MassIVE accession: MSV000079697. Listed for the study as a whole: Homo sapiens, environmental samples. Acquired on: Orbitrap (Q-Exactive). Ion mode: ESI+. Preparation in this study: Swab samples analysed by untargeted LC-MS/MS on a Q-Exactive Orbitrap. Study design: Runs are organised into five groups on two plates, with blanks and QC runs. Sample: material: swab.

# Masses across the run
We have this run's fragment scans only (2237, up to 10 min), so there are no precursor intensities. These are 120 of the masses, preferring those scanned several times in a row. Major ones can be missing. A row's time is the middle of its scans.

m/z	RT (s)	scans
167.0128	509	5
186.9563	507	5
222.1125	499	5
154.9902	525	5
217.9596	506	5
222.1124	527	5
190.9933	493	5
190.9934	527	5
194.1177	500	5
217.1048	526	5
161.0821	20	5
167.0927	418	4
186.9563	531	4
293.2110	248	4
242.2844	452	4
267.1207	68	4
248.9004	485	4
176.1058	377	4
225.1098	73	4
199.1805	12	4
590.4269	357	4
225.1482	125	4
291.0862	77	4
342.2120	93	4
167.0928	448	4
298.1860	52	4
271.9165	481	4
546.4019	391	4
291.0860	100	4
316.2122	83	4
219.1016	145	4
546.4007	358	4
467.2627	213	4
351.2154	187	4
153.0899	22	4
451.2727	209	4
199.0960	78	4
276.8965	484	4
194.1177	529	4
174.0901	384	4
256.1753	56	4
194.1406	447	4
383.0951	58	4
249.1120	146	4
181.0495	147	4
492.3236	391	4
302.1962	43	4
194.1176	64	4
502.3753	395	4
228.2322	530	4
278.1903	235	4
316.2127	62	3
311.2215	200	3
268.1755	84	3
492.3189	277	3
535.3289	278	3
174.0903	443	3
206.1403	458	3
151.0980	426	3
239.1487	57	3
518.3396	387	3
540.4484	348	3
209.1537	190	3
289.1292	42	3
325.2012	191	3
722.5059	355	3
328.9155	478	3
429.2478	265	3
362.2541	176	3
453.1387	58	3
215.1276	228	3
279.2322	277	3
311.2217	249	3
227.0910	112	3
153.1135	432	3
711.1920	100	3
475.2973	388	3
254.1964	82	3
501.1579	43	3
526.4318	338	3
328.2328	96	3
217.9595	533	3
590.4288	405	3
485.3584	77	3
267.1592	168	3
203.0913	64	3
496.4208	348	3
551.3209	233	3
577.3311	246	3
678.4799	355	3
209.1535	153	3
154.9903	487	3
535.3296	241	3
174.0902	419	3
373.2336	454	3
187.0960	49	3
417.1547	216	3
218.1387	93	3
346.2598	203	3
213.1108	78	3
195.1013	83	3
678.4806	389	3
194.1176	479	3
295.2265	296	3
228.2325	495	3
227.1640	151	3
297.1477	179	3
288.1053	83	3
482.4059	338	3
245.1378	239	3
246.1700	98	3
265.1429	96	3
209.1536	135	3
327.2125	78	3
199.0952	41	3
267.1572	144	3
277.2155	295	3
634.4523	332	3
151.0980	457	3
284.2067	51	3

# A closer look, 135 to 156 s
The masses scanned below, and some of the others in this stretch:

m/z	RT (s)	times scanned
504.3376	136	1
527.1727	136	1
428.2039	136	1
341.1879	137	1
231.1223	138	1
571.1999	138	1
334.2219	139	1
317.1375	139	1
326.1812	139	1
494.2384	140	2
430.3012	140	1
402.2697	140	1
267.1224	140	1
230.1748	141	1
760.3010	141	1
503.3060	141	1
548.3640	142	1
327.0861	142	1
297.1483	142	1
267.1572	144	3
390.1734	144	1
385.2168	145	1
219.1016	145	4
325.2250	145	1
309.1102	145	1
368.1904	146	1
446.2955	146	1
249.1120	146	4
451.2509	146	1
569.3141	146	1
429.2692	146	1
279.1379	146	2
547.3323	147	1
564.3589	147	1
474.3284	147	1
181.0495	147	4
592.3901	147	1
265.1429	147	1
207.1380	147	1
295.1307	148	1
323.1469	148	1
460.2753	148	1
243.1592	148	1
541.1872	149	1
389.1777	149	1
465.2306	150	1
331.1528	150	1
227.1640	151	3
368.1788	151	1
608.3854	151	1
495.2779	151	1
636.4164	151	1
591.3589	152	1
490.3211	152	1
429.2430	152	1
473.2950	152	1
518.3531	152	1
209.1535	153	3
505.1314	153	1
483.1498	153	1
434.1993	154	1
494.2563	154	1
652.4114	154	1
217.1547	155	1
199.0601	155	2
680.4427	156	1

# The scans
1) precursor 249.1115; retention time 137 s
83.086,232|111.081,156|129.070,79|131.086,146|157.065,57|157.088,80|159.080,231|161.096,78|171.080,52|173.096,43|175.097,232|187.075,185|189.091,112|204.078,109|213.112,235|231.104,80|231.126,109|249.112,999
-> Composition C14H17O4+; not identified further. Estimated probability 1.00.
Annotated peaks:
249.112 C14H17O4+ (precursor)
204.078 C12H12O3+•
189.091 C12H13O2+ (loss of C2H4O2)
187.075 C12H11O2+ (loss of C2H6O2)
173.096 C12H13O+ (loss of C2H4O3)
171.080 C12H11O+ (loss of C2H6O3)
161.096 C11H13O+ (loss of C3H4O3)
159.080 C11H11O+ (loss of C3H6O3)
157.065 C11H9O+ (loss of C3H8O3)
131.086 C10H11+
129.070 C10H9+
111.081 C7H11O+
83.086 C6H11+

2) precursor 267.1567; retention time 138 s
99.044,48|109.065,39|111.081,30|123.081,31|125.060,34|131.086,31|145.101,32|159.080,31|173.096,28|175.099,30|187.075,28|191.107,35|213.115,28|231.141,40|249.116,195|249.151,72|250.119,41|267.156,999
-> Best ion formula, uncertain: C13H24NaO4+. This spectrum alone may not be enough to confirm it.

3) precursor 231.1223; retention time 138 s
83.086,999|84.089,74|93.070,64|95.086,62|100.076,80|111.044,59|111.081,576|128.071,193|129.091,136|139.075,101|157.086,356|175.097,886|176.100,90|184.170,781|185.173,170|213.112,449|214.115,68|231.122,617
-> Best ion formula, uncertain: C11H19O5+. Estimated probability 0.88.
Annotated peaks:
231.122 C11H19O5+ (precursor)
213.112 C11H17O4+ (loss of H2O)
175.097 C8H15O4+ (loss of C3H4O)
157.086 C8H13O3+ (loss of C3H6O2)
139.075 C8H11O2+ (loss of C3H8O3)
129.091 C7H13O2+
111.081 C7H11O+
111.044 C6H7O2+
95.086 C7H11+
93.070 C7H9+
83.086 C6H11+

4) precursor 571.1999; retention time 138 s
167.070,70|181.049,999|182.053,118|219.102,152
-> Ion C26H35O14+, likely [M+H]+ of C26H34O14; structure open. Estimated probability 0.88.
Annotated peaks:
219.102 C13H15O3+
181.049 C9H9O4+
167.070 C9H11O3+

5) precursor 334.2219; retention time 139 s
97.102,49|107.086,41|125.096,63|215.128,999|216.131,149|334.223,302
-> Composition C16H32NO6+; not identified further. A better scan would help confirm this. Estimated probability 0.91.
Annotated peaks:
334.223 C16H32NO6+ (precursor)
215.128 C11H19O4+
107.086 C8H11+
97.102 C7H13+

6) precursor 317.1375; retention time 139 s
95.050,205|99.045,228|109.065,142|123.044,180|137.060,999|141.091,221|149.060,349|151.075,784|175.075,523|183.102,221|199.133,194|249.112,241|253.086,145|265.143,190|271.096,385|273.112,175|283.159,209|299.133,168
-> Ion C18H21O5+, likely [M+H]+ of C18H20O5; structure open. Estimated probability 0.81.
Annotated peaks:
273.112 C16H17O4+ (loss of C2H4O)
271.096 C16H15O4+ (loss of C2H6O)
253.086 C16H13O3+
249.112 C14H17O4+ (loss of C4H4O)
183.102 C10H15O3+
175.075 C11H11O2+
151.075 C9H11O2+
149.060 C9H9O2+
141.091 C8H13O2+
137.060 C8H9O2+
123.044 C7H7O2+
109.065 C7H9O+
99.045 C5H7O2+
95.050 C6H7O+

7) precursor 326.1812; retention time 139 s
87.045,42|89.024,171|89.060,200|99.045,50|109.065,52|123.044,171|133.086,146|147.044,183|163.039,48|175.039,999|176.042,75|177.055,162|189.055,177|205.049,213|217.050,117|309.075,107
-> Ion C13H28NO8+, likely [M+NH4]+ of C13H24O8; structure open. Estimated probability 0.80.
Annotated peaks:
177.055 C10H9O3+
175.039 C10H7O3+
163.039 C9H7O3+
147.044 C9H7O2+
123.044 C7H7O2+
109.065 C7H9O+
99.045 C5H7O2+
89.060 C4H9O2+
89.024 C3H5O3+
87.045 C4H7O2+
Candidates for C13H24O8 [M+NH4]+, with the chance of each:
0.27 1,3,6,9,12,15,18-heptaoxacycloicosan-2-one, O=C1OCCOCCOCCOCCOCCOCCO1
0.73 not listed

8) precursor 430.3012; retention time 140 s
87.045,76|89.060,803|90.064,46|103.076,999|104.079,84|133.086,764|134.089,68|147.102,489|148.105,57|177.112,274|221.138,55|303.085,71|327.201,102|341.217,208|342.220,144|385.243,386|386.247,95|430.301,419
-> Losses from the precursor: C2H7N to 385.243. Small ions: 147.102 C7H15O3+, 103.076 C5H11O2+, 89.060 C4H9O2+, 87.045 C4H7O2+. Formula: undetermined. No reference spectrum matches.

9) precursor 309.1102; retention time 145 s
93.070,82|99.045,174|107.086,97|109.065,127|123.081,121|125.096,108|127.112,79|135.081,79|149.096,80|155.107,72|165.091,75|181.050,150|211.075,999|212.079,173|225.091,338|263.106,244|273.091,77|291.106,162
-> Best ion formula, uncertain: C19H17O4+. Estimated probability 0.58.
Annotated peaks:
273.091 C19H13O2+ (loss of 2 H2O)
263.106 C18H15O2+ (loss of CH2O2)
225.091 C15H13O2+ (loss of C4H4O2)
211.075 C14H11O2+ (loss of C5H6O2)
181.050 C9H9O4+
109.065 C7H9O+
107.086 C8H11+
99.045 C5H7O2+
93.070 C7H9+
Candidates for C19H16O4 [M+H]+, with the chance of each:
0.07 O=C1C=Cc2ccc(O)c(c2)-c2cc(ccc2O)CCC(=O)C1 (in silico)
0.04 O=C1C=CC(=O)Cc2ccc(O)c(c2)-c2cc(ccc2O)CC1 (in silico)
0.89 not listed

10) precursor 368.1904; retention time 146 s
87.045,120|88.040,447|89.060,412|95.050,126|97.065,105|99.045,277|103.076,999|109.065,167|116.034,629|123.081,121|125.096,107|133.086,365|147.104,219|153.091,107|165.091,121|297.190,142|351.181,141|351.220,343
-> Small ions: 116.034 C4H6NO3+, 109.065 C7H9O+, 103.076 C5H11O2+, 99.045 C5H7O2+, 97.065 C6H9O+, 95.050 C6H7O+, 89.060 C4H9O2+, 88.040 C3H6NO2+, 87.045 C4H7O2+. Candidate ion formulas, none certain: C15H30NO9+, score 0.34. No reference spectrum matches.

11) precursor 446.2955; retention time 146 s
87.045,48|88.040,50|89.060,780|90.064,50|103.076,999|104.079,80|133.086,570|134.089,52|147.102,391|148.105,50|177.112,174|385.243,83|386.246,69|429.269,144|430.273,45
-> Likely nonaethylene glycol monomethyl ether, COCCOCCOCCOCCOCCOCCOCCOCCOCCO (C19H40O10, [M+NH4]+). Estimated probability 0.73.
Annotated peaks:
429.269 C19H41O10+ (loss of NH3)
385.243 C17H37O9+ (loss of C2H7NO)
177.112 C8H17O4+
147.102 C7H15O3+
103.076 C5H11O2+
89.060 C4H9O2+
87.045 C4H7O2+
Candidates for C19H40O10 [M+NH4]+, with the chance of each:
0.73 nonaethylene glycol monomethyl ether, COCCOCCOCCOCCOCCOCCOCCOCCOCCO
0.27 not listed

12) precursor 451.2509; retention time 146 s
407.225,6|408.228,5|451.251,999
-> Comes out with scan 11, and the two masses fit one molecule, C19H40O10, as [M+NH4]+ there and [M+Na]+ here. That would make the ion C19H40NaO10+.
Annotated peaks:
451.251 C19H40NaO10+ (precursor)
407.225 C17H36NaO9+ (loss of C2H4O)
Candidates for C19H40O10 [M+Na]+, with the chance of each:
0.41 nonaethylene glycol monomethyl ether, COCCOCCOCCOCCOCCOCCOCCOCCOCCO
0.59 not listed

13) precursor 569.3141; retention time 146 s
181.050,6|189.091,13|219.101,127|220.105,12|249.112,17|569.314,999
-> Likely dodecaethylene glycol, OCCOCCOCCOCCOCCOCCOCCOCCOCCOCCOCCOCCO (C24H50O13, [M+Na]+). Estimated probability 0.78. Class: Organooxygen compounds. This ion alone may not settle the call.
Annotated peaks:
569.314 C24H50NaO13+ (precursor)
249.112 C14H17O4+
219.101 C13H15O3+
189.091 C12H13O2+
181.050 C9H9O4+

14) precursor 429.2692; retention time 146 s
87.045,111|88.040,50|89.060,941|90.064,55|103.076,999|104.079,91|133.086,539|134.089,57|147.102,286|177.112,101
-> Comes out with scan 11, and the two masses fit one molecule, C19H40O10, as [M+NH4]+ there and [M+H]+ here. Likely nonaethylene glycol monomethyl ether, COCCOCCOCCOCCOCCOCCOCCOCCOCCO (C19H40O10, [M+H]+). Estimated probability 0.76. Class: Organooxygen compounds.
Annotated peaks:
177.112 C8H17O4+
147.102 C7H15O3+
103.076 C5H11O2+
89.060 C4H9O2+
87.045 C4H7O2+
Candidates for C19H40O10 [M+H]+, with the chance of each:
0.76 nonaethylene glycol monomethyl ether, COCCOCCOCCOCCOCCOCCOCCOCCOCCO
0.24 not listed

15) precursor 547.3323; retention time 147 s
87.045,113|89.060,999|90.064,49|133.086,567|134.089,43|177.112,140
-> Elutes with scan 13, and the two masses fit one molecule, C24H50O13, as [M+Na]+ there and [M+H]+ here. Likely dodecaethylene glycol, OCCOCCOCCOCCOCCOCCOCCOCCOCCOCCOCCOCCO (C24H50O13, [M+H]+). Estimated probability 0.84. Class: Organooxygen compounds.
Annotated peaks:
177.112 C8H17O4+
89.060 C4H9O2+
87.045 C4H7O2+
Candidates for C24H50O13 [M+H]+, with the chance of each:
0.84 dodecaethylene glycol, OCCOCCOCCOCCOCCOCCOCCOCCOCCOCCOCCOCCO
0.16 not listed

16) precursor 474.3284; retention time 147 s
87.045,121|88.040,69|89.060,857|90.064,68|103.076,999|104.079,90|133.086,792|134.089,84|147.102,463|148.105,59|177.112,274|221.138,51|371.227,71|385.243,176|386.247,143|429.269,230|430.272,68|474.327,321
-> Small ions: 147.102 C7H15O3+, 103.076 C5H11O2+, 89.060 C4H9O2+, 88.040 C3H6NO2+, 87.045 C4H7O2+. Formula: undetermined. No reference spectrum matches.

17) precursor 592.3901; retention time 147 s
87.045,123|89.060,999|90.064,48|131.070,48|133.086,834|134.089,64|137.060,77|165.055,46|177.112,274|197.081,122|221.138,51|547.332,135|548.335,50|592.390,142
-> Ion C26H58NO13+, likely [M+NH4]+ of C26H54O13; structure open. Estimated probability 0.77.
Annotated peaks:
592.390 C26H58NO13+ (precursor)
547.332 C24H51O13+ (loss of C2H7N)
221.138 C10H21O5+
197.081 C10H13O4+
177.112 C8H17O4+
165.055 C9H9O3+
137.060 C8H9O2+
131.070 C6H11O3+
89.060 C4H9O2+
87.045 C4H7O2+
Candidates for C26H54O13 [M+NH4]+, with the chance of each:
0.43 CCOCCOCCOCCOCCOCCOCCOCCOCCOCCOCCOCCOCCO
0.05 OCCOCCOCCOCCOCCOCCCCOCCOCCOCCOCCOCCOCCO
0.52 not listed

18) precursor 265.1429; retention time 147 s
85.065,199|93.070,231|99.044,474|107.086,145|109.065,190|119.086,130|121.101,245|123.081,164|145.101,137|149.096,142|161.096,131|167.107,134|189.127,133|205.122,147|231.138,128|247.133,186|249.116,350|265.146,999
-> Losses from the precursor: H2O to 247.133, C2H4O2 to 205.122, C6H10O4 to 119.086. Small ions: 149.096 C10H13O+, 145.101 C11H13+, 121.101 C9H13+, 119.086 C9H11+, 109.065 C7H9O+, 107.086 C8H11+, 99.044 C5H7O2+, 93.070 C7H9+, 85.065 C5H9O+. Formula: undetermined. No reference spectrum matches.

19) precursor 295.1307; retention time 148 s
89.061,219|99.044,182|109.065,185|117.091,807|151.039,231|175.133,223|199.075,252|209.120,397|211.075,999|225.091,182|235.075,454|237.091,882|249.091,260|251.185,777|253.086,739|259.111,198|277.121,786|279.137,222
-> Losses from the precursor: H2O to 277.121, 2 H2O to 259.111. Candidate ion formulas, none certain: C11H23N2O5S+, score 0.56. The first would be C11H22N2O5S as [M+H]+. Assuming C11H23N2O5S+: assigned ions: 277.121 C11H21N2O4S+, 259.111 C11H19N2O3S+, 253.086 C8H17N2O5S+, 249.091 C9H17N2O4S+, 237.091 C8H17N2O4S+, 235.075 C8H15N2O4S+, 225.091 C7H17N2O4S+, 211.075 C6H15N2O4S+, 209.120 C9H21O3S+, 199.075 C5H15N2O4S+, 175.133 C9H19O3+, 151.039 C8H7O3+, 117.091 C6H13O2+, 109.065 C7H9O+, 99.044 C5H7O2+. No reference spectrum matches.

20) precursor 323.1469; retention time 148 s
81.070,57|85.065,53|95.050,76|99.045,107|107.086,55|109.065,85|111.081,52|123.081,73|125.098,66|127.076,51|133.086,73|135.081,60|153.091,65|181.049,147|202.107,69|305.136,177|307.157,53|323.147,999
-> Ion C15H24NaO6+, likely [M+Na]+ of C15H24O6; structure open. A better scan would help confirm this. Estimated probability 0.71.
Annotated peaks:
323.147 C15H24NaO6+ (precursor)
305.136 C15H22NaO5+ (loss of H2O)
181.049 C9H9O4+
153.091 C9H13O2+
127.076 C7H11O2+
111.081 C7H11O+
109.065 C7H9O+
107.086 C8H11+
99.045 C5H7O2+
95.050 C6H7O+
85.065 C5H9O+
81.070 C6H9+

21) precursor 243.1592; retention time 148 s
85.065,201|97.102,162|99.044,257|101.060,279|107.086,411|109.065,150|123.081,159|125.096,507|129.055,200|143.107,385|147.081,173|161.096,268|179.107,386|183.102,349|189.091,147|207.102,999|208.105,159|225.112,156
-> Ion C13H23O4+, likely [M+H]+ of C13H22O4; structure open. Estimated probability 0.90.
Annotated peaks:
183.102 C10H15O3+ (loss of C3H8O)
179.107 C11H15O2+
161.096 C11H13O+
147.081 C10H11O+
143.107 C8H15O2+
129.055 C6H9O3+
109.065 C7H9O+
107.086 C8H11+
101.060 C5H9O2+
99.044 C5H7O2+
97.102 C7H13+
85.065 C5H9O+

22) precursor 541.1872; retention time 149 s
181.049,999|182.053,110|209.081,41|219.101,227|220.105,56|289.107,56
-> Best ion formula, uncertain: C23H34NaO13+. A better scan would help confirm this. Estimated probability 0.68.
Annotated peaks:
289.107 C16H17O5+
219.101 C13H15O3+
209.081 C11H13O4+
181.049 C9H9O4+

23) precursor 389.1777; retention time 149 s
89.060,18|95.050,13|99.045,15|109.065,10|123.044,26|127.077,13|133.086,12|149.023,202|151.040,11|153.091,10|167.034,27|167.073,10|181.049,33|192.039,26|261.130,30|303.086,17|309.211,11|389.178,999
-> Best ion formula, uncertain: C16H30NaO9+. This ion alone may not settle the call. Estimated probability 0.64.
Annotated peaks:
389.178 C16H30NaO9+ (precursor)
261.130 C10H22NaO6+
181.049 C9H9O4+
167.034 C8H7O4+
153.091 C9H13O2+
151.040 C8H7O3+
149.023 C8H5O3+
123.044 C7H7O2+
109.065 C7H9O+
99.045 C5H7O2+
95.050 C6H7O+
89.060 C4H9O2+

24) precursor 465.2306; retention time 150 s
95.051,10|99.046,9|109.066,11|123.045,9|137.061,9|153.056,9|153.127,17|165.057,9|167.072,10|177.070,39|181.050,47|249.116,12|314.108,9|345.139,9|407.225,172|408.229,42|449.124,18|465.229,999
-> Ion C19H38NaO11+, likely [M+Na]+ of C19H38O11; structure open. This ion alone may not settle the call. Estimated probability 0.84.
Annotated peaks:
465.229 C19H38NaO11+ (precursor)
407.225 C17H36NaO9+ (loss of C2H2O2)
345.139 C12H25O11+
181.050 C9H9O4+
177.070 C14H9+
153.127 C10H17O+

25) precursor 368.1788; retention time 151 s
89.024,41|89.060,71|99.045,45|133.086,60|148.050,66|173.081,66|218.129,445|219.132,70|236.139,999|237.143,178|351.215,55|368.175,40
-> Small ions: 89.060 C4H9O2+. Formula: undetermined. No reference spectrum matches.

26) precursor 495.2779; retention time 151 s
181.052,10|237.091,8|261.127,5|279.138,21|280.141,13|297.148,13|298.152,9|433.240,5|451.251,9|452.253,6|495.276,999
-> Composition C21H44NaO11+; not identified further. This ion alone may not settle the call.

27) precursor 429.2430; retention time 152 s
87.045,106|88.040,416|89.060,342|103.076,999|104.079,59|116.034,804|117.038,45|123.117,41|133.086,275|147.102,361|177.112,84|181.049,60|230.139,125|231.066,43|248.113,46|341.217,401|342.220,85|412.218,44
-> Candidate ion formulas, none certain: C17H37N2O10+, score 0.65. Assuming C17H37N2O10+: assigned product ions: 412.218 C17H34NO10+, 341.217 C15H33O8+, 231.066 C13H11O4+, 230.139 C11H20NO4+, 181.049 C9H9O4+, 177.112 C8H17O4+, 147.102 C7H15O3+, 123.117 C9H15+, 116.034 C4H6NO3+, 103.076 C5H11O2+, 89.060 C4H9O2+, 88.040 C3H6NO2+, 87.045 C4H7O2+. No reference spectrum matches.

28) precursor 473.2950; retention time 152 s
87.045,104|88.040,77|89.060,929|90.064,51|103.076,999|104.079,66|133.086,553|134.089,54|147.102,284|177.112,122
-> Tentatively COCCOCCOCCOCCOCCOCCOCCOCCOCCOCCO (C21H44O11, [M+H]+). Estimated probability 0.61.
Annotated peaks:
177.112 C8H17O4+
147.102 C7H15O3+
103.076 C5H11O2+
89.060 C4H9O2+
87.045 C4H7O2+
Candidates for C21H44O11 [M+H]+, with the chance of each:
0.61 COCCOCCOCCOCCOCCOCCOCCOCCOCCOCCO
0.39 not listed

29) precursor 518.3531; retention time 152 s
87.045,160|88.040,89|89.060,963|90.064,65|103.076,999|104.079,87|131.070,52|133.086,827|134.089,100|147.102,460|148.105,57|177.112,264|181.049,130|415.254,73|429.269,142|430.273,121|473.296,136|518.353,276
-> Ion C23H52NO11+, likely [M+NH4]+ of C23H48O11; structure open. Estimated probability 0.85. Class: Organooxygen compounds. A better scan would help confirm this.
Annotated peaks:
518.353 C23H52NO11+ (precursor)
473.296 C21H45O11+ (loss of C2H7N)
429.269 C19H41O10+ (loss of C4H11NO)
415.254 C18H39O10+
181.049 C9H9O4+
177.112 C8H17O4+
147.102 C7H15O3+
131.070 C6H11O3+
103.076 C5H11O2+
89.060 C4H9O2+
87.045 C4H7O2+

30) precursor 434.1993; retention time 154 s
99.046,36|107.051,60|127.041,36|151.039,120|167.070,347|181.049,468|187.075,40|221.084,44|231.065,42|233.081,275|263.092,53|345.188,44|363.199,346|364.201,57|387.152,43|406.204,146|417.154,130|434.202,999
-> Losses from the precursor: CO to 406.204. Formula: undetermined. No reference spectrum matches.

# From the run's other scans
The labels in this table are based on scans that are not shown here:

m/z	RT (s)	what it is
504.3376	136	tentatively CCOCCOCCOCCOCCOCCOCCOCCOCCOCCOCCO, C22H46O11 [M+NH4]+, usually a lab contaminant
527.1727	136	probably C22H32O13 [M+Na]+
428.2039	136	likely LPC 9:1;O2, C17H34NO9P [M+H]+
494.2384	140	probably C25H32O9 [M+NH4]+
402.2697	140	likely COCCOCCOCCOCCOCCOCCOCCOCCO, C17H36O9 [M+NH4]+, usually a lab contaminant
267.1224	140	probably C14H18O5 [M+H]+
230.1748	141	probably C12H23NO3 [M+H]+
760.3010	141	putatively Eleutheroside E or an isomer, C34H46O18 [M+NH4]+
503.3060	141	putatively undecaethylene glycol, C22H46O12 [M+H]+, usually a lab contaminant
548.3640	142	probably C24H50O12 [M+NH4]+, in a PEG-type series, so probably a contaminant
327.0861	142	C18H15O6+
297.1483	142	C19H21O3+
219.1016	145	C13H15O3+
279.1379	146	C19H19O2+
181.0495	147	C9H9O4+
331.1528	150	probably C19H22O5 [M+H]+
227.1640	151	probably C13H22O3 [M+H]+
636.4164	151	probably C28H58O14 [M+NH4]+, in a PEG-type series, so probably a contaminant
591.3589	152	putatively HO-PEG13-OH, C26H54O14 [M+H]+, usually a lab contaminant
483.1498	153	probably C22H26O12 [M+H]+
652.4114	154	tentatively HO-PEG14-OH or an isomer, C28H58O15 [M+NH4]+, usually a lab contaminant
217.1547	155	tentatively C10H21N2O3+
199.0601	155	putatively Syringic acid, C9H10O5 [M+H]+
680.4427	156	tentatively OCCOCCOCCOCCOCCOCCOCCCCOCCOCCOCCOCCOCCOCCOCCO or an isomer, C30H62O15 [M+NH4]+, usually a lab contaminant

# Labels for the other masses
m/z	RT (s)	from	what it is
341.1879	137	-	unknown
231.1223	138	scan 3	tentatively C11H19O5+
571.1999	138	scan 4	probably C26H34O14 [M+H]+
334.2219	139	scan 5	probably C16H32NO6+
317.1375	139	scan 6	probably C18H20O5 [M+H]+
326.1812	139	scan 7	probably C13H24O8 [M+NH4]+
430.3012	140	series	likely an ethoxylated polymer, one of a series with steps of C2H4O
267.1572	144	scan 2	tentatively C13H24NaO4+
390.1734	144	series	likely an ethoxylated polymer, one of a series with steps of C2H4O
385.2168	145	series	likely an ethoxylated polymer, one of a series with steps of C2H4O
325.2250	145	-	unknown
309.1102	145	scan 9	tentatively C19H17O4+
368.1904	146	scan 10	unknown
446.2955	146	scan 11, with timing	probably [M+NH4]+ of the molecule that gives 429.2692 (likely nonaethylene glycol monomethyl ether), usually a lab contaminant
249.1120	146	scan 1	C14H17O4+
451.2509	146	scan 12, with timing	probably [M+Na]+ of the molecule that gives 429.2692 (likely nonaethylene glycol monomethyl ether), usually a lab contaminant
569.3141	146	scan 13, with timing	probably [M+Na]+ of the molecule that gives 547.3323 (likely dodecaethylene glycol), usually a lab contaminant
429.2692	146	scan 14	likely nonaethylene glycol monomethyl ether, C19H40O10 [M+H]+, usually a lab contaminant
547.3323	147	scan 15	likely dodecaethylene glycol, C24H50O13 [M+H]+, usually a lab contaminant
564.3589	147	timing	probably [M+NH4]+ of the molecule that gives 547.3323 (likely dodecaethylene glycol), usually a lab contaminant
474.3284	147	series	likely an ethoxylated polymer, one of a series with steps of C2H4O
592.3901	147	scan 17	probably C26H54O13 [M+NH4]+, in a PEG-type series, so probably a contaminant
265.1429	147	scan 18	unknown
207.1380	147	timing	probably [M+H-2H2O]+ of the molecule that gives 243.1592 (C13H22O4)
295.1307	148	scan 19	unknown
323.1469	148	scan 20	probably C15H24O6 [M+Na]+
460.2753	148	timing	probably [M+NH4]+ of the molecule that gives 465.2306 (C19H38O11)
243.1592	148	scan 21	probably C13H22O4 [M+H]+
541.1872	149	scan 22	tentatively C23H34NaO13+
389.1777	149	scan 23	tentatively C16H30NaO9+
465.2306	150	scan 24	probably C19H38O11 [M+Na]+
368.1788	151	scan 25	unknown
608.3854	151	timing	probably [M+NH4]+ of the molecule that gives 591.3589 (putatively HO-PEG13-OH), usually a lab contaminant
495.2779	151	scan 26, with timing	probably [M+Na]+ of the molecule that gives 473.2950 (tentatively COCCOCCOCCOCCOCCOCCOCCOCCOCCOCCO), usually a lab contaminant
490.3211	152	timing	probably [M+NH4]+ of the molecule that gives 473.2950 (tentatively COCCOCCOCCOCCOCCOCCOCCOCCOCCOCCO), usually a lab contaminant
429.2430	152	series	likely an ethoxylated polymer, one of a series with steps of C2H4O
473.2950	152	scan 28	tentatively COCCOCCOCCOCCOCCOCCOCCOCCOCCOCCO, C21H44O11 [M+H]+, usually a lab contaminant
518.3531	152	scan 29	probably C23H48O11 [M+NH4]+, in a PEG-type series, so probably a contaminant
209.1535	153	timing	probably [M+H-H2O]+ of the molecule that gives 227.1640 (C13H22O3)
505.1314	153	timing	probably [M+Na]+ of the molecule that gives 483.1498 (C22H26O12)
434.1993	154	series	likely an ethoxylated polymer, one of a series with steps of C2H4O
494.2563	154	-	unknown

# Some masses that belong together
- At 146 s, 3 masses probably come from one molecule, likely nonaethylene glycol monomethyl ether (C19H40O10), usually a lab contaminant: 429.2692 [M+H]+, 451.2509 [M+Na]+ and 446.2955 [M+NH4]+.
- At 147 s, 3 masses probably come from one molecule, likely dodecaethylene glycol (C24H50O13), usually a lab contaminant: 547.3323 [M+H]+, 569.3141 [M+Na]+ and 564.3589 [M+NH4]+.
- At 148 s, 2 masses probably come from one molecule, C13H22O4: 243.1592 [M+H]+ and 207.1380 [M+H-2H2O]+.
- At 150 s, 2 masses probably come from one molecule, C19H38O11: 465.2306 [M+Na]+ and 460.2753 [M+NH4]+.
- At 151 s, 2 masses probably come from one molecule, C13H22O3: 227.1640 [M+H]+ and 209.1535 [M+H-H2O]+.
- At 152 s, 2 masses probably come from one molecule, putatively HO-PEG13-OH (C26H54O14), usually a lab contaminant: 591.3589 [M+H]+ and 608.3854 [M+NH4]+.
- At 152 s, 3 masses probably come from one molecule, tentatively COCCOCCOCCOCCOCCOCCOCCOCCOCCOCCO (C21H44O11), usually a lab contaminant: 473.2950 [M+H]+, 495.2779 [M+Na]+ and 490.3211 [M+NH4]+.
- At 153 s, 2 masses probably come from one molecule, C22H26O12: 483.1498 [M+H]+ and 505.1314 [M+Na]+.